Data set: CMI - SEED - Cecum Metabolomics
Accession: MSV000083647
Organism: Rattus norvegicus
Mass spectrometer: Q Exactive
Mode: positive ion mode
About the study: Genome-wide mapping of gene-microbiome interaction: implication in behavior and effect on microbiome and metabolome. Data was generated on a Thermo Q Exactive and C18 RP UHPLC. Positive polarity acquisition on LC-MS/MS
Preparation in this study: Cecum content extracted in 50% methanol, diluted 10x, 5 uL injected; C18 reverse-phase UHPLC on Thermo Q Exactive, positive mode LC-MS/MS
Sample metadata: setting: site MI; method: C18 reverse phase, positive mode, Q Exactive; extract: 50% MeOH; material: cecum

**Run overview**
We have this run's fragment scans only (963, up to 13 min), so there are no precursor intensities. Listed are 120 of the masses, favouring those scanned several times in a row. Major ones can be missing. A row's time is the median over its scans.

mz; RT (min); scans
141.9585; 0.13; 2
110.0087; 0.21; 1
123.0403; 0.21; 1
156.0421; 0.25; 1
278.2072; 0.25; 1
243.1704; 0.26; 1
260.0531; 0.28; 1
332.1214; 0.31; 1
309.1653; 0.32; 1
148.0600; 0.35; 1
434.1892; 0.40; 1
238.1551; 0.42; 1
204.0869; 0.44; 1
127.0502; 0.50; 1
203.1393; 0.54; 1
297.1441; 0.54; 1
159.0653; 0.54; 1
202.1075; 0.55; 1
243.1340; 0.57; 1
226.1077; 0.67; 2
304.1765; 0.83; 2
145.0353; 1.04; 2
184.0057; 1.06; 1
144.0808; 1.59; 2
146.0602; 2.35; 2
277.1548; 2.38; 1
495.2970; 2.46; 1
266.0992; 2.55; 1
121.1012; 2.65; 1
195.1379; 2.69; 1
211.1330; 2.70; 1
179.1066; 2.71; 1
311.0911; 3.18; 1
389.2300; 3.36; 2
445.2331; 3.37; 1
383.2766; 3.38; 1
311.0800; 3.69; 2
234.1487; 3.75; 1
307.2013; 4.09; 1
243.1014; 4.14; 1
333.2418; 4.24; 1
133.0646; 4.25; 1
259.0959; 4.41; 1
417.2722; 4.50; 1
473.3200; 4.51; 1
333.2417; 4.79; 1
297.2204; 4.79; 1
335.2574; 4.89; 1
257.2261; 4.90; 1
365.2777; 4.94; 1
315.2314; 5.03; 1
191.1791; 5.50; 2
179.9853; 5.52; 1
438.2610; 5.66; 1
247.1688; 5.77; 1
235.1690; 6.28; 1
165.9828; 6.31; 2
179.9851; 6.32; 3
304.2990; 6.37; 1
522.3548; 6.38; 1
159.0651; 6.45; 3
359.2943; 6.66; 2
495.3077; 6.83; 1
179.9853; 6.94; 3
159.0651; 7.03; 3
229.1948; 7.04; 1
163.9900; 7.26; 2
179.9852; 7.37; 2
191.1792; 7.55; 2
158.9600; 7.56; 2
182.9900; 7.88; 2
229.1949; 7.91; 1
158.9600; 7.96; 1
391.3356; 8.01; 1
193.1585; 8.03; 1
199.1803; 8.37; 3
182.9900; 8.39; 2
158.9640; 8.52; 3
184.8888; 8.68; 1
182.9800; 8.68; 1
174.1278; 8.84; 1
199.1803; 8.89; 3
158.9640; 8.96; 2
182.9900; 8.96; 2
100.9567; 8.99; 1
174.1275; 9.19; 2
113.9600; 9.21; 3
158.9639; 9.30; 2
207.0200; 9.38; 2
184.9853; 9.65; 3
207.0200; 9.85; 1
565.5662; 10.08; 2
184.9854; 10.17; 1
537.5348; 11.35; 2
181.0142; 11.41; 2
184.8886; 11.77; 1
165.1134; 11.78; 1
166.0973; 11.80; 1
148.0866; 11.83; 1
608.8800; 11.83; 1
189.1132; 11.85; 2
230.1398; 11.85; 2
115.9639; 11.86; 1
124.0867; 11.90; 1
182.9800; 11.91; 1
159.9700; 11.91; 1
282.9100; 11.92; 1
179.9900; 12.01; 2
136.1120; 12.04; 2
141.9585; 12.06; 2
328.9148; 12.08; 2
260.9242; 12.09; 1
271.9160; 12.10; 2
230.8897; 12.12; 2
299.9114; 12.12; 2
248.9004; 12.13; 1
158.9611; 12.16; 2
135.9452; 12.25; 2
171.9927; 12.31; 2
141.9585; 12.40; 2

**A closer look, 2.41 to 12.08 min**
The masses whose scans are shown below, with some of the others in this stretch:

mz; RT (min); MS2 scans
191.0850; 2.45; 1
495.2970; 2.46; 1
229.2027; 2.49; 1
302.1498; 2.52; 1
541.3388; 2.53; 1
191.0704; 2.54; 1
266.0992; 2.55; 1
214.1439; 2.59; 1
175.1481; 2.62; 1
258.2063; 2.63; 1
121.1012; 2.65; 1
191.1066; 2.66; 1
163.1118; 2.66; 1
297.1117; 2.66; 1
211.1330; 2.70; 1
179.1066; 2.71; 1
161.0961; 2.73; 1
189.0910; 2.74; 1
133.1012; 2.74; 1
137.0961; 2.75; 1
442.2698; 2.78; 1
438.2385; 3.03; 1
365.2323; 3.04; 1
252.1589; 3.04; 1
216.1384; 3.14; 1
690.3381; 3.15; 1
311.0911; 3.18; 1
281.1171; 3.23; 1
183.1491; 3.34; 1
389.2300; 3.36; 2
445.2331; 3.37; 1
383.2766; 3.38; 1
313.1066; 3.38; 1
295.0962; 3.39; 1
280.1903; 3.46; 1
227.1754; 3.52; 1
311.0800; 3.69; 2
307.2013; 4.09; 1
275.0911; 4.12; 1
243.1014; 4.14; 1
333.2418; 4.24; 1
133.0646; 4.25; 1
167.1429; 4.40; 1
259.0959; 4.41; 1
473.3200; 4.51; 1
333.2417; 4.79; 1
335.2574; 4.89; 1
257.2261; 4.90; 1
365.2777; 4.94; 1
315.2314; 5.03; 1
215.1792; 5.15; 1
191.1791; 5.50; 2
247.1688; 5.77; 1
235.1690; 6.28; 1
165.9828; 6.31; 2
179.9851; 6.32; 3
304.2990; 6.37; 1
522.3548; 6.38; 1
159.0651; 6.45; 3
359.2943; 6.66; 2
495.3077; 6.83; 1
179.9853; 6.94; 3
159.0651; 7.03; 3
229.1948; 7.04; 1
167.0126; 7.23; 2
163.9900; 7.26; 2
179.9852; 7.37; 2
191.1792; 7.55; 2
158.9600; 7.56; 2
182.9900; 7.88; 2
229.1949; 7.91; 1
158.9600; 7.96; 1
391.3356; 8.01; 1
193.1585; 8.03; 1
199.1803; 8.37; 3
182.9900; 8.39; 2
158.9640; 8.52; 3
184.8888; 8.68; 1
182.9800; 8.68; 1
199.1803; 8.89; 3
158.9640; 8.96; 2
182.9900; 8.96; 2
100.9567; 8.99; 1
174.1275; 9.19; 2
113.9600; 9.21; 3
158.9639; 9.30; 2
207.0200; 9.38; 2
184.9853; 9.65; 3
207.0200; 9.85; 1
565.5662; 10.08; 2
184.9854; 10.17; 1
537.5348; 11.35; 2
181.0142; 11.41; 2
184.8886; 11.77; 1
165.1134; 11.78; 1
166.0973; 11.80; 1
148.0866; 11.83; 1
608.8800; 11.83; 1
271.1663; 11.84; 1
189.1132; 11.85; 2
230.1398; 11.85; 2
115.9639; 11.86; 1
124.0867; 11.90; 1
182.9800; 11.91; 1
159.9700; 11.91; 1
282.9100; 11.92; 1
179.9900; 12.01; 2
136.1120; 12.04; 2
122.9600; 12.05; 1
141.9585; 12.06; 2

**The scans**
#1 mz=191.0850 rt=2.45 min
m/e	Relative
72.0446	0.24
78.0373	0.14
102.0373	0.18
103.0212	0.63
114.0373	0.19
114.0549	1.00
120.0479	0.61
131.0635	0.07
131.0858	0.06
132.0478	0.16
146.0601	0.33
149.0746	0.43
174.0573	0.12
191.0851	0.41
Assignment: Ion C7H15N2O2S+, likely [M+H]+ of C7H14N2O2S; structure open. Estimated probability 0.89. Class: Carboxylic acids and derivatives.
Ranked candidates for C7H14N2O2S [M+H]+:
S-[2-(3-aminopropanoylamino)ethyl] ethanethioate, CC(=O)SCCNC(=O)CCN, p=0.38
CC(=O)NCCC(=O)SCCN (in silico), p=0.04
not listed, p=0.58
Peaks:
191.0851 C7H15N2O2S+ precursor
174.0573 C7H12NO2S+
149.0746 C5H13N2OS+
132.0478 C5H10NOS+
131.0635 C5H11N2S+
120.0479 C4H10NOS+
114.0549 C5H8NO2+
114.0373 C5H8NS+
103.0212 C4H7OS+
102.0373 C4H8NS+
78.0373 C2H8NS+
72.0446 C3H6NO+

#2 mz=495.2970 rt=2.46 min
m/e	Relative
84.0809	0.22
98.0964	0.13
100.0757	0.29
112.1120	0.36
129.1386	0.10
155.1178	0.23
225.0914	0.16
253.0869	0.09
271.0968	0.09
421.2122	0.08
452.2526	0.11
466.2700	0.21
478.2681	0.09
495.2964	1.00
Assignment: Ion C28H39N4O4+, likely [M+H]+ of C28H38N4O4; structure open. Estimated probability 0.92.
Ranked candidates for C28H38N4O4 [M+H]+:
O=C1CC2NCCCNCCCCN(CCCN1)C(=O)CCc1ccc(O)c(c1)Oc1ccc2cc1 (in silico), p=0.13
O=C1CC(c2ccc(O)cc2)NCCCNCCCCN(C(=O)C=Cc2ccc(O)cc2)CCCN1, p=0.03
not listed, p=0.84
Peaks:
495.2964 C28H39N4O4+ precursor
478.2681 C28H36N3O4+
466.2700 C27H36N3O4+
452.2526 C26H34N3O4+
421.2122 C25H29N2O4+
253.0869 C16H13O3+
225.0914 C15H13O2+
155.1178 C8H15N2O+
129.1386 C7H17N2+
112.1120 C7H14N+
100.0757 C5H10NO+
98.0964 C6H12N+
84.0809 C5H10N+

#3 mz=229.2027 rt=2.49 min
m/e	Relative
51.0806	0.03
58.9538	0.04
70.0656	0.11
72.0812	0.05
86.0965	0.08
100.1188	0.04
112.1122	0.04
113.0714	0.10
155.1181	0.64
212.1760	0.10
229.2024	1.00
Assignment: Ion C11H25N4O+, likely [M+H]+ of C11H24N4O; structure open. Estimated probability 0.90.
Ranked candidates for C11H24N4O [M+H]+:
NCCCNCCCCN1CCCNC1=O (in silico), p=0.15
N-(3-aminopropyl)-N'-(3-isocyanatopropyl)butane-1,4-diamine, NCCCNCCCCNCCCN=C=O, p=0.03
not listed, p=0.82
Peaks:
229.2024 C11H25N4O+ precursor
212.1760 C11H22N3O+
155.1181 C8H15N2O+
113.0714 C5H9N2O+
112.1122 C7H14N+
86.0965 C5H12N+
72.0812 C4H10N+
70.0656 C4H8N+

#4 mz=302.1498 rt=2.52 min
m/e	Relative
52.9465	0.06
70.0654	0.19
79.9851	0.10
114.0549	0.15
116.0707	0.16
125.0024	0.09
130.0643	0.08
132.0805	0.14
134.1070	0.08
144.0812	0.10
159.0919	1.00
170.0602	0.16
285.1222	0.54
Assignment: trp-pro, NC(Cc1c[nH]c2ccccc12)C(=O)N1CCCC1C(=O)O or a close isomer (C16H19N3O3, [M+H]+). Estimated probability 0.92. Class: Carboxylic acids and derivatives.
Peaks:
285.1222 C16H17N2O3+
170.0602 C11H8NO+
159.0919 C10H11N2+
144.0812 C10H10N+
132.0805 C9H10N+
130.0643 C9H8N+
116.0707 C5H10NO2+
114.0549 C5H8NO2+
70.0654 C4H8N+

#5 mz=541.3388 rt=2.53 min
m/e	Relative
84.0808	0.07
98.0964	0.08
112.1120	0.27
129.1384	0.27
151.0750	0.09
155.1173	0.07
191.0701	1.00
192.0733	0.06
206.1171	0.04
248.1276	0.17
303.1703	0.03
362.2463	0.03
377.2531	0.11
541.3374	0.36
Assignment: Ion C30H45N4O5+, likely [M+H]+ of C30H44N4O5; structure open. Estimated probability 0.90.
Peaks:
541.3374 C30H45N4O5+ precursor
377.2531 C20H33N4O3+
248.1276 C14H18NO3+
191.0701 C11H11O3+
155.1173 C8H15N2O+
151.0750 C9H11O2+
129.1384 C7H17N2+
112.1120 C7H14N+
98.0964 C6H12N+
84.0808 C5H10N+

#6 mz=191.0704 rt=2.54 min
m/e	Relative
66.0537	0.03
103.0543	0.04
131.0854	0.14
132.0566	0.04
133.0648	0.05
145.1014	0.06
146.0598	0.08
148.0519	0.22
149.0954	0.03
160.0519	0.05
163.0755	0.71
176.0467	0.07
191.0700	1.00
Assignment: Ion formula C11H11O3+; adduct and structure open. Estimated probability 1.00. Class: Cinnamic acids and derivatives.
Peaks:
191.0700 C11H11O3+ precursor
176.0467 C10H8O3+•
163.0755 C10H11O2+
148.0519 C9H8O2+•
133.0648 C9H9O+
103.0543 C8H7+

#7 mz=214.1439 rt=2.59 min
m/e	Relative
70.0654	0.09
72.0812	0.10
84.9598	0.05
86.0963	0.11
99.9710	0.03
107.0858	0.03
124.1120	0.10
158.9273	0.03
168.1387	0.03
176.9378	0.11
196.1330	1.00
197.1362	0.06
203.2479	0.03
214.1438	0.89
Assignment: Ion formula C11H20NO3+; adduct and structure open. Estimated probability 0.99.
Peaks:
214.1438 C11H20NO3+ precursor
196.1330 C11H18NO2+
124.1120 C8H14N+
86.0963 C5H12N+
72.0812 C4H10N+
70.0654 C4H8N+

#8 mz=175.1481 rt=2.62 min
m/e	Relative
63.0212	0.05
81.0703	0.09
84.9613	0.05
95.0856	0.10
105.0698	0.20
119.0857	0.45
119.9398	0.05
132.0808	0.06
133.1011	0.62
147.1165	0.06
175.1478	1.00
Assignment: Ion formula C13H19+; adduct and structure open. Estimated probability 1.00.
Ranked candidates for C13H20O [M+H-H2O]+:
2,5,5-trimethyl-1,3,6,7-tetrahydronaphthalen-2-ol, CC1(O)CC=C2C(=CCCC2(C)C)C1, p=0.12
CC1=CC2=CC(O)CC(C)(C)C2CC1 (in silico), p=0.03
not listed, p=0.85
Peaks:
175.1478 C13H19+ precursor
147.1165 C11H15+
133.1011 C10H13+
119.0857 C9H11+
105.0698 C8H9+
95.0856 C7H11+
81.0703 C6H9+

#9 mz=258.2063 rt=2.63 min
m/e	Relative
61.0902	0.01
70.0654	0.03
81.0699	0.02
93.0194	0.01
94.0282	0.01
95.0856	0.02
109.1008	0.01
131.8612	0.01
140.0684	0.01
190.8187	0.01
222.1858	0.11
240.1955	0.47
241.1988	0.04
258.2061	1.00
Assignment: Ion C14H28NO3+, likely [M+H]+ of C14H27NO3; structure open. Estimated probability 0.95.
Ranked candidates for C14H27NO3 [M+H]+:
CC1NC(CCCCCCCC(=O)O)CCC1O, p=0.21
not listed, p=0.79
Peaks:
258.2061 C14H28NO3+ precursor
240.1955 C14H26NO2+
222.1858 C14H24NO+
81.0699 C6H9+
70.0654 C4H8N+

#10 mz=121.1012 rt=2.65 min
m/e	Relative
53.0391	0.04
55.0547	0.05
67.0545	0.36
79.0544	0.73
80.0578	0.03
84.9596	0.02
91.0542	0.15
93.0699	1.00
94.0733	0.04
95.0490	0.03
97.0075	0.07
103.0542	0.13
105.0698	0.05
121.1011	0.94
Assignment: Ion formula C9H13+; adduct and structure open. Estimated probability 1.00.
Peaks:
121.1011 C9H13+ precursor
105.0698 C8H9+
93.0699 C7H9+
91.0542 C7H7+
79.0544 C6H7+
67.0545 C5H7+
55.0547 C4H7+
53.0391 C4H5+

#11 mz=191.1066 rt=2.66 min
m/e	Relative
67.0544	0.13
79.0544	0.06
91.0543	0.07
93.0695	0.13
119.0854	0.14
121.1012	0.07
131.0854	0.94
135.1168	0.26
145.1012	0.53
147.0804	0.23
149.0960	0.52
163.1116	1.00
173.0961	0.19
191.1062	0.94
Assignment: Ion formula C12H15O2+; adduct and structure open. Estimated probability 1.00.
Peaks:
191.1062 C12H15O2+ precursor
173.0961 C12H13O+
163.1116 C11H15O+
149.0960 C10H13O+
147.0804 C10H11O+
145.1012 C11H13+
135.1168 C10H15+
131.0854 C10H11+
121.1012 C9H13+
119.0854 C9H11+
93.0695 C7H9+
91.0543 C7H7+
79.0544 C6H7+
67.0544 C5H7+

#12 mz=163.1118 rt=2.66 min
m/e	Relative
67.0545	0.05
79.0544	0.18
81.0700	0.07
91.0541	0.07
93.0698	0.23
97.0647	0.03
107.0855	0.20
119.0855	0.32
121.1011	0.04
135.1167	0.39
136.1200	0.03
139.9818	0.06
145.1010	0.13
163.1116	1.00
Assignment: Ion formula C11H15O+; adduct and structure open. Estimated probability 1.00.
Peaks:
163.1116 C11H15O+ precursor
145.1010 C11H13+
135.1167 C10H15+
121.1011 C9H13+
119.0855 C9H11+
107.0855 C8H11+
97.0647 C6H9O+
93.0698 C7H9+
91.0541 C7H7+
81.0700 C6H9+
79.0544 C6H7+
67.0545 C5H7+

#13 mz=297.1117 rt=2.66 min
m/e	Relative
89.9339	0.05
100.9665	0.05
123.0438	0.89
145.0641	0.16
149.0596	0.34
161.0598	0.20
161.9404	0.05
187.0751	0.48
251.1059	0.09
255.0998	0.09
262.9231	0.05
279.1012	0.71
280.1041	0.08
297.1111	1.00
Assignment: Ion formula C18H17O4+; adduct and structure open. Estimated probability 1.00.
Peaks:
297.1111 C18H17O4+ precursor
279.1012 C18H15O3+
251.1059 C17H15O2+
187.0751 C12H11O2+
161.0598 C10H9O2+
149.0596 C9H9O2+
145.0641 C10H9O+
123.0438 C7H7O2+

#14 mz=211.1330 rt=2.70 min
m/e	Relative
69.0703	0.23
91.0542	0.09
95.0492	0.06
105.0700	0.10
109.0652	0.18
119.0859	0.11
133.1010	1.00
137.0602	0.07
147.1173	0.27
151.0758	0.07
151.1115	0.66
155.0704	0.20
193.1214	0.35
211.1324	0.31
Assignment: Level 2: Jasmonic acid | C12H18O3 | [M+H]+ | CCC=CCC1C(=O)CCC1CC(=O)O. Compound class: Lipids and lipid-like molecules / Fatty Acyls.
Peaks:
211.1324 C12H19O3+ precursor
193.1214 C12H17O2+
155.0704 C8H11O3+
151.1115 C10H15O+
147.1173 C11H15+
137.0602 C8H9O2+
133.1010 C10H13+
109.0652 C7H9O+
105.0700 C8H9+
91.0542 C7H7+
69.0703 C5H9+

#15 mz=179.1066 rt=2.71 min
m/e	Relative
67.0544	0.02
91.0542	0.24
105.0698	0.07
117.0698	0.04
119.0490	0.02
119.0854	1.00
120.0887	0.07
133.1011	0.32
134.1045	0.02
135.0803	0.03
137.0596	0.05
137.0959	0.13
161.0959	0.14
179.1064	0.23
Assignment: Level 3: related to the [M+H-H2O]+ ion of 3-hydroxy-4,6-nonadienoic acid, CCC=CC=CC(O)CC(=O)O, with +C2H2 (+26.0157 Da). Ion formula C11H15O2+. Probably C2H2 more (two carbons and a double bond); the site is not known. The link is tentative.
Peaks:
179.1064 C11H15O2+ precursor
161.0959 C11H13O+
137.0959 C9H13O+
137.0596 C8H9O2+
135.0803 C9H11O+
133.1011 C10H13+
119.0854 C9H11+
117.0698 C9H9+
105.0698 C8H9+
91.0542 C7H7+
67.0544 C5H7+

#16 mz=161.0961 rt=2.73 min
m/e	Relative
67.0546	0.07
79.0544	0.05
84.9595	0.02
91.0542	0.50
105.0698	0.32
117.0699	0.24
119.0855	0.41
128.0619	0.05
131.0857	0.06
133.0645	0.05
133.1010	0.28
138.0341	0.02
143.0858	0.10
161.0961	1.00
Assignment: Ion formula C11H13O+; adduct and structure open. Estimated probability 1.00.
Peaks:
161.0961 C11H13O+ precursor
143.0858 C11H11+
133.1010 C10H13+
133.0645 C9H9O+
131.0857 C10H11+
119.0855 C9H11+
117.0699 C9H9+
105.0698 C8H9+
91.0542 C7H7+
79.0544 C6H7+
67.0546 C5H7+

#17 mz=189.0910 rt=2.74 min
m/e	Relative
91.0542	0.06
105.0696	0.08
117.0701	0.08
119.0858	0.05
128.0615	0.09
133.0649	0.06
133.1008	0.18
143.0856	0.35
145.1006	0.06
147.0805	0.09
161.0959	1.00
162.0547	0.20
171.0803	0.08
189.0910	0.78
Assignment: Ion formula C12H13O2+; adduct and structure open. Estimated probability 1.00.
Peaks:
189.0910 C12H13O2+ precursor
171.0803 C12H11O+
161.0959 C11H13O+
147.0805 C10H11O+
145.1006 C11H13+
143.0856 C11H11+
133.1008 C10H13+
133.0649 C9H9O+
119.0858 C9H11+
117.0701 C9H9+
105.0696 C8H9+
91.0542 C7H7+

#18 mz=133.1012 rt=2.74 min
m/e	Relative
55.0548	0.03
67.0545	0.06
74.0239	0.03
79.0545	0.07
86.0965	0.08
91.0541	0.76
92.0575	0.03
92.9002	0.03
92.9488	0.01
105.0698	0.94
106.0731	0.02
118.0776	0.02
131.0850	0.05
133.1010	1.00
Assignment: Ion formula C10H13+; adduct and structure open. Estimated probability 1.00.
Peaks:
133.1010 C10H13+ precursor
105.0698 C8H9+
91.0541 C7H7+
79.0545 C6H7+
67.0545 C5H7+

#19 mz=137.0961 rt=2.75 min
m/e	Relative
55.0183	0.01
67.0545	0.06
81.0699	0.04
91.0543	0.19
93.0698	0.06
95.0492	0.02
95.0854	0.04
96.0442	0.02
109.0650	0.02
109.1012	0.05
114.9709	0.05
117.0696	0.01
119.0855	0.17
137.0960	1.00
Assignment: Ion formula C9H13O+; adduct and structure open. Estimated probability 1.00.
Peaks:
137.0960 C9H13O+ precursor
119.0855 C9H11+
109.1012 C8H13+
109.0650 C7H9O+
95.0854 C7H11+
95.0492 C6H7O+
93.0698 C7H9+
91.0543 C7H7+
81.0699 C6H9+
67.0545 C5H7+
55.0183 C3H3O+

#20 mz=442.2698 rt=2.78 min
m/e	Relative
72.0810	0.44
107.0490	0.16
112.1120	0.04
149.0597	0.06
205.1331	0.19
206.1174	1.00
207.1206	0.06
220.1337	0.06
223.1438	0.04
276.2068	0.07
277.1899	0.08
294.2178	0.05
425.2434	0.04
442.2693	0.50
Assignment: Ion C25H36N3O4+, likely [M+H]+ of C25H35N3O4; structure open. Estimated probability 0.97. Class: Phenols.
Ranked candidates for C25H35N3O4 [M+H]+:
NCCCCN(CCCNC(=O)CCc1ccc(O)cc1)C(=O)CCc1ccc(O)cc1 (in silico), p=0.17
O=C(CCc1ccc(O)cc1)NCCCCNCCCNC(=O)CCc1ccc(O)cc1 (in silico), p=0.03
not listed, p=0.80
Peaks:
442.2693 C25H36N3O4+ precursor
425.2434 C25H33N2O4+
294.2178 C16H28N3O2+
277.1899 C16H25N2O2+
276.2068 C16H26N3O+
223.1438 C12H19N2O2+
220.1337 C13H18NO2+
206.1174 C12H16NO2+
205.1331 C12H17N2O+
149.0597 C9H9O2+
112.1120 C7H14N+
107.0490 C7H7O+
72.0810 C4H10N+

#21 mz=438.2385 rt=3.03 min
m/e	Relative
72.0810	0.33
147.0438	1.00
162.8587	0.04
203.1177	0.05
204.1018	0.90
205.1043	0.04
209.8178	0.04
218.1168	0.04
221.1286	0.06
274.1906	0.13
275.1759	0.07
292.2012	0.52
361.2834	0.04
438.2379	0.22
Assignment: Level 3: C25H31N3O4 | [M+H]+ | Dicoumaroyl Spermidine or isomer | O=C(C=Cc1ccc(O)cc1)NCCCNCCCCNC(=O)C=Cc1ccc(O)cc1. Compound class: Benzenoids / Benzene and substituted derivatives.
Peaks:
438.2379 C25H32N3O4+ precursor
292.2012 C16H26N3O2+
275.1759 C16H23N2O2+
274.1906 C16H24N3O+
221.1286 C12H17N2O2+
204.1018 C12H14NO2+
203.1177 C12H15N2O+
147.0438 C9H7O2+
72.0810 C4H10N+

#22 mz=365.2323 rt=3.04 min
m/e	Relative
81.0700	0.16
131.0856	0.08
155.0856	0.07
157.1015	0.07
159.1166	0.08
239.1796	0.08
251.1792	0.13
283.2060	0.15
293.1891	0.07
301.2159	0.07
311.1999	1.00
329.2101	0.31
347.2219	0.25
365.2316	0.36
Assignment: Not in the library, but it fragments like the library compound (CC(CCC(=O)O)C1CCC2C3C(=O)C(O)C4CC(O)CCC4(C)C3CCC12C) offset by -42.0470 = -C3H6. So [M+H]+ of C21H32O5. The link is tentative.
Peaks:
365.2316 C21H33O5+ precursor
347.2219 C21H31O4+
329.2101 C21H29O3+
311.1999 C21H27O2+
301.2159 C20H29O2+
293.1891 C21H25O+
283.2060 C20H27O+
251.1792 C19H23+
239.1796 C18H23+
159.1166 C12H15+
157.1015 C12H13+
155.0856 C12H11+
131.0856 C10H11+
81.0700 C6H9+

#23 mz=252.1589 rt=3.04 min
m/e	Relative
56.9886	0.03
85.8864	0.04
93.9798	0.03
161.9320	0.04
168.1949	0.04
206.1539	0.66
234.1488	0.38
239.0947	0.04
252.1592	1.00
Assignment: Ion formula C14H22NO3+; adduct and structure open. Estimated probability 0.97.
Peaks:
252.1592 C14H22NO3+ precursor
234.1488 C14H20NO2+
206.1539 C13H20NO+

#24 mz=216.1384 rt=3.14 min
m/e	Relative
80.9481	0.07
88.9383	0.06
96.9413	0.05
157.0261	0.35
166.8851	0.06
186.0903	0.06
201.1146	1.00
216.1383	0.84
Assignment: Ion formula C14H18NO+; adduct and structure open. Estimated probability 0.93.
Ranked candidates for C14H17NO [M+H]+:
Cc1cc2c(c3c1CC(=O)N3)C(C)CC2C, p=0.10
not listed, p=0.90
Peaks:
216.1383 C14H18NO+ precursor
201.1146 C13H15NO+•
186.0903 C12H12NO+

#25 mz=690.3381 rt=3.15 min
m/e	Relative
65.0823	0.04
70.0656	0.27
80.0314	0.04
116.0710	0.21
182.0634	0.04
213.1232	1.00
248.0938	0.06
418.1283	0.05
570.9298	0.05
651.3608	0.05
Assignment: Ion C30H52N5O11S+, likely [M+H]+ of C30H51N5O11S; structure open. Estimated probability 0.85.
Ranked candidates for C30H51N5O11S [M+H]+:
CSCCC(NCC(=O)C(O)C(O)C(O)CO)C(=O)NC(C)C(=O)NC(CC(C)C)C(=O)N1CCCC1C(=O)N1CCCC1C(=O)O (in silico), p=0.20
not listed, p=0.80
Peaks:
418.1283 C16H24N3O8S+
213.1232 C10H17N2O3+
182.0634 C9H12NOS+
116.0710 C5H10NO2+
70.0656 C4H8N+

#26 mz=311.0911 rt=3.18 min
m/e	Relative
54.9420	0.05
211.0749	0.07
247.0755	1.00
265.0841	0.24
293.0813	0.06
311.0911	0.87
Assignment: Ion formula C18H15O5+; adduct and structure open. Estimated probability 0.99.
Peaks:
311.0911 C18H15O5+ precursor
293.0813 C18H13O4+
247.0755 C17H11O2+
211.0749 C14H11O2+

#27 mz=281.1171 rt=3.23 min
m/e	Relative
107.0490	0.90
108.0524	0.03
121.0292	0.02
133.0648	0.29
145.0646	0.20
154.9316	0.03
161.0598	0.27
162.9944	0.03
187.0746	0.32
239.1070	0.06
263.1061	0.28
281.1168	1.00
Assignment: Ion formula C18H17O3+; adduct and structure open. Estimated probability 1.00.
Peaks:
281.1168 C18H17O3+ precursor
263.1061 C18H15O2+
239.1070 C16H15O2+
187.0746 C12H11O2+
161.0598 C10H9O2+
145.0646 C10H9O+
133.0648 C9H9O+
107.0490 C7H7O+

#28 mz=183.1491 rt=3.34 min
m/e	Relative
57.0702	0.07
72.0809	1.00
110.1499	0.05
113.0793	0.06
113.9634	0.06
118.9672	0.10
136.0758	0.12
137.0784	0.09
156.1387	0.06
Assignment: Ion formula C10H19N2O+; adduct and structure open. Estimated probability 0.98.
Peaks:
156.1387 C9H18NO+
72.0809 C4H10N+
57.0702 C4H9+

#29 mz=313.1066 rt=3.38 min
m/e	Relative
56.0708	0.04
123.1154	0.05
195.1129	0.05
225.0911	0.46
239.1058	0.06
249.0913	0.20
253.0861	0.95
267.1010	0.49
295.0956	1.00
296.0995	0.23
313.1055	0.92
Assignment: Ion C18H17O5+, likely [M+H]+ of C18H16O5; structure open. Estimated probability 0.89.
Peaks:
313.1055 C18H17O5+ precursor
295.0956 C18H15O4+
267.1010 C17H15O3+
253.0861 C16H13O3+
249.0913 C17H13O2+
239.1058 C16H15O2+
225.0911 C15H13O2+

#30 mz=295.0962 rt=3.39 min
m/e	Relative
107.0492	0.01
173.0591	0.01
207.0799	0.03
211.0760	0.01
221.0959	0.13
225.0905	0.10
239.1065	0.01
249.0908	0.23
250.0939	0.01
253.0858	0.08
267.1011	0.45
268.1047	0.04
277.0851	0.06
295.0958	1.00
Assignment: Appears at about the same time as scan 29, and together they fit one molecule, C18H16O5, as [M+H]+ there and [M+H-H2O]+ here. The ion is then C18H15O4+.
Peaks:
295.0958 C18H15O4+ precursor
277.0851 C18H13O3+
267.1011 C17H15O3+
253.0858 C16H13O3+
249.0908 C17H13O2+
225.0905 C15H13O2+
221.0959 C16H13O+
207.0799 C15H11O+

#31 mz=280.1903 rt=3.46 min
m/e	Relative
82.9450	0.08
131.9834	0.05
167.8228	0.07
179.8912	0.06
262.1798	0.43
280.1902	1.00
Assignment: Ion formula C16H26NO3+; adduct and structure open. Estimated probability 0.95.
Ranked candidates for C16H25NO3 [M+H]+:
CC1CC(O)C23CCCN4CCCC42C(=O)CC3C1O, p=0.11
CC1CC(O)C2(CCCN3CCCC32)C2CC(=O)OC12, p=0.06
Serratezomine A, CC1CC2OC(=O)CC(C1O)C21CCCN2CCCC21, p=0.05
not listed, p=0.78
Peaks:
280.1902 C16H26NO3+ precursor
262.1798 C16H24NO2+

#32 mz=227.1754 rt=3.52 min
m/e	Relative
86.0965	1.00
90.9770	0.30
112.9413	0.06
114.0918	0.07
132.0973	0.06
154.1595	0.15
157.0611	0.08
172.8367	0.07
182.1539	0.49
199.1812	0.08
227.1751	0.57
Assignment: Ion C12H23N2O2+, likely [M+H]+ of C12H22N2O2; structure open. Estimated probability 0.75. Class: Carboxylic acids and derivatives.
Ranked candidates for C12H22N2O2 [M+H]+:
Cyclo(L-leucyl-leucyl), CC(C)CC1NC(=O)C(CC(C)C)NC1=O, p=0.44
Cyclo-(Leu-Ile), CCC(C)C1N=C(O)C(CC(C)C)N=C1O, p=0.10
cyclo(L-isoleucyl-isoleucyl), CCC(C)C1NC(=O)C(C(C)CC)NC1=O, p=0.06
not listed, p=0.40
Peaks:
227.1751 C12H23N2O2+ precursor
199.1812 C11H23N2O+
182.1539 C11H20NO+
154.1595 C10H20N+
114.0918 C6H12NO+
86.0965 C5H12N+

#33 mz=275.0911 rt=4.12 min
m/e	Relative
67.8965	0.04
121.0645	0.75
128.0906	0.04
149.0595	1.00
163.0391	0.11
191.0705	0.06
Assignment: Ion C15H15O5+, likely [M+H]+ of C15H14O5; structure open. Estimated probability 0.97. Class: Stilbenes.
Ranked candidates for C15H14O5 [M+H]+:
6'-Hydroxy-O-desmethylangolensin, CC(C(=O)c1c(O)cc(O)cc1O)c1ccc(O)cc1, p=0.27
3'-Hydroxy-O-desmethylangolensin, CC(C(=O)c1ccc(O)c(O)c1O)c1ccc(O)cc1, p=0.17
5'-Hydroxy-O-desmethylangolensin, CC(C(=O)c1cc(O)c(O)cc1O)c1ccc(O)cc1, p=0.14
2,5-dihydroxy-4-[1-(4-hydroxyphenyl)ethyl]benzoic acid, CC(c1ccc(O)cc1)c1cc(O)c(C(=O)O)cc1O, p=0.04
not listed, p=0.38
Peaks:
191.0705 C11H11O3+
163.0391 C9H7O3+
149.0595 C9H9O2+
121.0645 C8H9O+

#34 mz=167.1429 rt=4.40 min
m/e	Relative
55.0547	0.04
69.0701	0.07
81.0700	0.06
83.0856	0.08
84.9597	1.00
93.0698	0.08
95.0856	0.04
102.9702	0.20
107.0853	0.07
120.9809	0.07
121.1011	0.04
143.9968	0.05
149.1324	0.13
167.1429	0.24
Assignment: Ion formula C11H19O+; adduct and structure open. Much of the strong signal is not assigned to this ion.

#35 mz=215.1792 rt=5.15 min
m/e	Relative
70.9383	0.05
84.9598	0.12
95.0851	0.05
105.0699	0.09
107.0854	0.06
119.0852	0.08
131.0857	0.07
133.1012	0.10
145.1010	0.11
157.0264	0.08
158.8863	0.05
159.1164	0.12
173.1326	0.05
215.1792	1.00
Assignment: Ion formula C16H23+; adduct and structure open. Estimated probability 1.00.
Peaks:
215.1792 C16H23+ precursor
173.1326 C13H17+
159.1164 C12H15+
145.1010 C11H13+
133.1012 C10H13+
131.0857 C10H11+
119.0852 C9H11+
107.0854 C8H11+
105.0699 C8H9+
95.0851 C7H11+

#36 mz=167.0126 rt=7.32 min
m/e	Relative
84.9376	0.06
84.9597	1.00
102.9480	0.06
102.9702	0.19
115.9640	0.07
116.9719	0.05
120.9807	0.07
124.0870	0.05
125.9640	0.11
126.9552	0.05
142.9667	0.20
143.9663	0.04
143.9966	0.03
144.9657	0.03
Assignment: Likely inorganic or metal-containing ion. Estimated probability 0.80.

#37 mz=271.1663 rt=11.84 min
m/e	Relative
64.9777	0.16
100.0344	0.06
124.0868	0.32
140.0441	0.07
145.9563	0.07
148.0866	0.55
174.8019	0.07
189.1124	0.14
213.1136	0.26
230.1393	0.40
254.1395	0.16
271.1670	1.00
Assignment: Tentative composition C14H19N6+. Estimated probability 0.58.
Peaks:
271.1670 C14H19N6+ precursor
254.1395 C14H16N5+
230.1393 C12H16N5+
213.1136 C12H13N4+
189.1124 C10H13N4+
148.0866 C8H10N3+
124.0868 C6H10N3+

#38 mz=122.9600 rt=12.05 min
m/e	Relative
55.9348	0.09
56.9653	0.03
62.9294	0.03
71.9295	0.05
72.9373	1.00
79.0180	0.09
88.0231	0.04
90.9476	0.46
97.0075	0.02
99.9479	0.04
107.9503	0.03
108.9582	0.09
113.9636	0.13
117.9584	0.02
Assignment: Likely inorganic or metal-containing ion. Estimated probability 0.80.

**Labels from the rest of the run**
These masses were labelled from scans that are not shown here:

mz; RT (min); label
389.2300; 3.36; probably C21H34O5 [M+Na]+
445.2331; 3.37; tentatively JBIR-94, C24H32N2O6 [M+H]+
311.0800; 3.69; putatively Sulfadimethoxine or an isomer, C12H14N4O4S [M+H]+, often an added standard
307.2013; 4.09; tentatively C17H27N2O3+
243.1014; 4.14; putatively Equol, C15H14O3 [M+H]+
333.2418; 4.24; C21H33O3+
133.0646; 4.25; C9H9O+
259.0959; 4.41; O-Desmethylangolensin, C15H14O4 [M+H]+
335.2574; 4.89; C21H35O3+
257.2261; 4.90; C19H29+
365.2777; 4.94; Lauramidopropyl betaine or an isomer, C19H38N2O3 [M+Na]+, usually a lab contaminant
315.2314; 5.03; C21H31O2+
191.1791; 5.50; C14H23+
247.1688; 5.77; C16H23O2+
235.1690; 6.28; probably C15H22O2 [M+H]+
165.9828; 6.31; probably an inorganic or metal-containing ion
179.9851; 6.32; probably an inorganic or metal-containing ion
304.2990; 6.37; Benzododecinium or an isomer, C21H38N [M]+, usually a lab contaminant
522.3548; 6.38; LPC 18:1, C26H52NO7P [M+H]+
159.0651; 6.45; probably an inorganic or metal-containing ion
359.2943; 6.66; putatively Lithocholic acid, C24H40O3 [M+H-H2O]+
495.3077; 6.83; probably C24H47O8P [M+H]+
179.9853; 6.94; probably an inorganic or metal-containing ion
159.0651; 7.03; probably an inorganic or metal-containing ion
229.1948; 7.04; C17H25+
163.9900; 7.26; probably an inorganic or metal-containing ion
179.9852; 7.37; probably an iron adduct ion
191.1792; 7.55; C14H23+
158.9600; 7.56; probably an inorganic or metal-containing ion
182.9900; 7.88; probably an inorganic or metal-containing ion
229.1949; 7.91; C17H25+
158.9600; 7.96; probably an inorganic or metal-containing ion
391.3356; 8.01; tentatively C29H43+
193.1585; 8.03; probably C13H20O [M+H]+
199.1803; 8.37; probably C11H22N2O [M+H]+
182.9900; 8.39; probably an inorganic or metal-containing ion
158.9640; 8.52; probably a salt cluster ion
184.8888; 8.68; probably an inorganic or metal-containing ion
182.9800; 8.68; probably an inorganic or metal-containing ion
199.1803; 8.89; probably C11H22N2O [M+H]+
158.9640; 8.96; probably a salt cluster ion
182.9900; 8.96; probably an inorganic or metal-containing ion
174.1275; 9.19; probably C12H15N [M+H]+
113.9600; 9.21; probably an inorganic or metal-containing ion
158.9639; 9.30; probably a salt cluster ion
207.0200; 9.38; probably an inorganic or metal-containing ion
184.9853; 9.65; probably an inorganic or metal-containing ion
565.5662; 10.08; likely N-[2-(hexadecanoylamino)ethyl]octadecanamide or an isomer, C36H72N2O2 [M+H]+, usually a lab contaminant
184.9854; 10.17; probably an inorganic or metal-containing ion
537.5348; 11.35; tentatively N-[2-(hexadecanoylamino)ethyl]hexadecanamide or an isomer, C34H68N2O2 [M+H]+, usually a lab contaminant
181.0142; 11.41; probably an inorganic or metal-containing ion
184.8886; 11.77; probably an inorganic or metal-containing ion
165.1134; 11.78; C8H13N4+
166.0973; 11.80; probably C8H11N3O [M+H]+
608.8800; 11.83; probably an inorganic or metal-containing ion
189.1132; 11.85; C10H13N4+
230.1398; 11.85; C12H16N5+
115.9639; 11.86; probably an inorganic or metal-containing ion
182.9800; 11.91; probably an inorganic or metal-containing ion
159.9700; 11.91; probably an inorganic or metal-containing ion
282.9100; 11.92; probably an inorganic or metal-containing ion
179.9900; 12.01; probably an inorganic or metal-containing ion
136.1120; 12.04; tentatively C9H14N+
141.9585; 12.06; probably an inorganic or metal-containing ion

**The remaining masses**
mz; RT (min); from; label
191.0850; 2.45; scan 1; probably C7H14N2O2S [M+H]+
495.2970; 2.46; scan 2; probably C28H38N4O4 [M+H]+
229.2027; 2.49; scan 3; probably C11H24N4O [M+H]+
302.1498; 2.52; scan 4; trp-pro or an isomer, C16H19N3O3 [M+H]+
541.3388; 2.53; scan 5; probably C30H44N4O5 [M+H]+
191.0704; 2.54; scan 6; C11H11O3+
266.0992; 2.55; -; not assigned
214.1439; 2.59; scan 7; C11H20NO3+
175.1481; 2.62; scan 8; C13H19+
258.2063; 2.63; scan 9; probably C14H27NO3 [M+H]+
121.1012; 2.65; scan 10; C9H13+
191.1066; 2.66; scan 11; C12H15O2+
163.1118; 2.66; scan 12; C11H15O+
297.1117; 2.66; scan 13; C18H17O4+
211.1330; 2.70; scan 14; putatively Jasmonic acid, C12H18O3 [M+H]+
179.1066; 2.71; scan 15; C11H15O2+
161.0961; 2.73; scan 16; C11H13O+
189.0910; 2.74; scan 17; C12H13O2+
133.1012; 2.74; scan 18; C10H13+
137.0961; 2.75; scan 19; C9H13O+
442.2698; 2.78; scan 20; probably C25H35N3O4 [M+H]+
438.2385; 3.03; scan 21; tentatively Dicoumaroyl Spermidine or an isomer, C25H31N3O4 [M+H]+
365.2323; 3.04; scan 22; probably C21H32O5 [M+H]+
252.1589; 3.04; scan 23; C14H22NO3+
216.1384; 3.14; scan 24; C14H18NO+
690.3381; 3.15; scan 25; probably C30H51N5O11S [M+H]+
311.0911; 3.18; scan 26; C18H15O5+
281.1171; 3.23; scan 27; C18H17O3+
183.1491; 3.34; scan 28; C10H19N2O+
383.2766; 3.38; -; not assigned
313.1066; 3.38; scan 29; probably C18H16O5 [M+H]+
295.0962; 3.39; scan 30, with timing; probably [M+H-H2O]+ of the molecule that gives 313.1066 (C18H16O5)
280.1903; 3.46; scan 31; C16H26NO3+
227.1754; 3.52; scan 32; probably C12H22N2O2 [M+H]+
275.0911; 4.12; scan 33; probably C15H14O5 [M+H]+
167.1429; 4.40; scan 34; probably C11H19O+ (the spectrum may be mixed)
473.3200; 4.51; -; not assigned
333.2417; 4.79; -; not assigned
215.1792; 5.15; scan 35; C16H23+
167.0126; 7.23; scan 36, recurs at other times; probably an inorganic or metal-containing ion (perhaps background, or a peak's tail)
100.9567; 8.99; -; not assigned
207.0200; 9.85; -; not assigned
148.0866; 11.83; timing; probably [M+H-H2O]+ of the molecule that gives 166.0973 (C8H11N3O)
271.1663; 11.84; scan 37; tentatively C14H19N6+
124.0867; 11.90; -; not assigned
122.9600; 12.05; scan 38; probably an inorganic or metal-containing ion

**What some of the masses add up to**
- At 3.38 min, 2 masses probably come from one molecule, C18H16O5: 313.1066 [M+H]+ and 295.0962 [M+H-H2O]+.
- At 11.80 min, 2 masses probably come from one molecule, C8H11N3O: 166.0973 [M+H]+ and 148.0866 [M+H-H2O]+.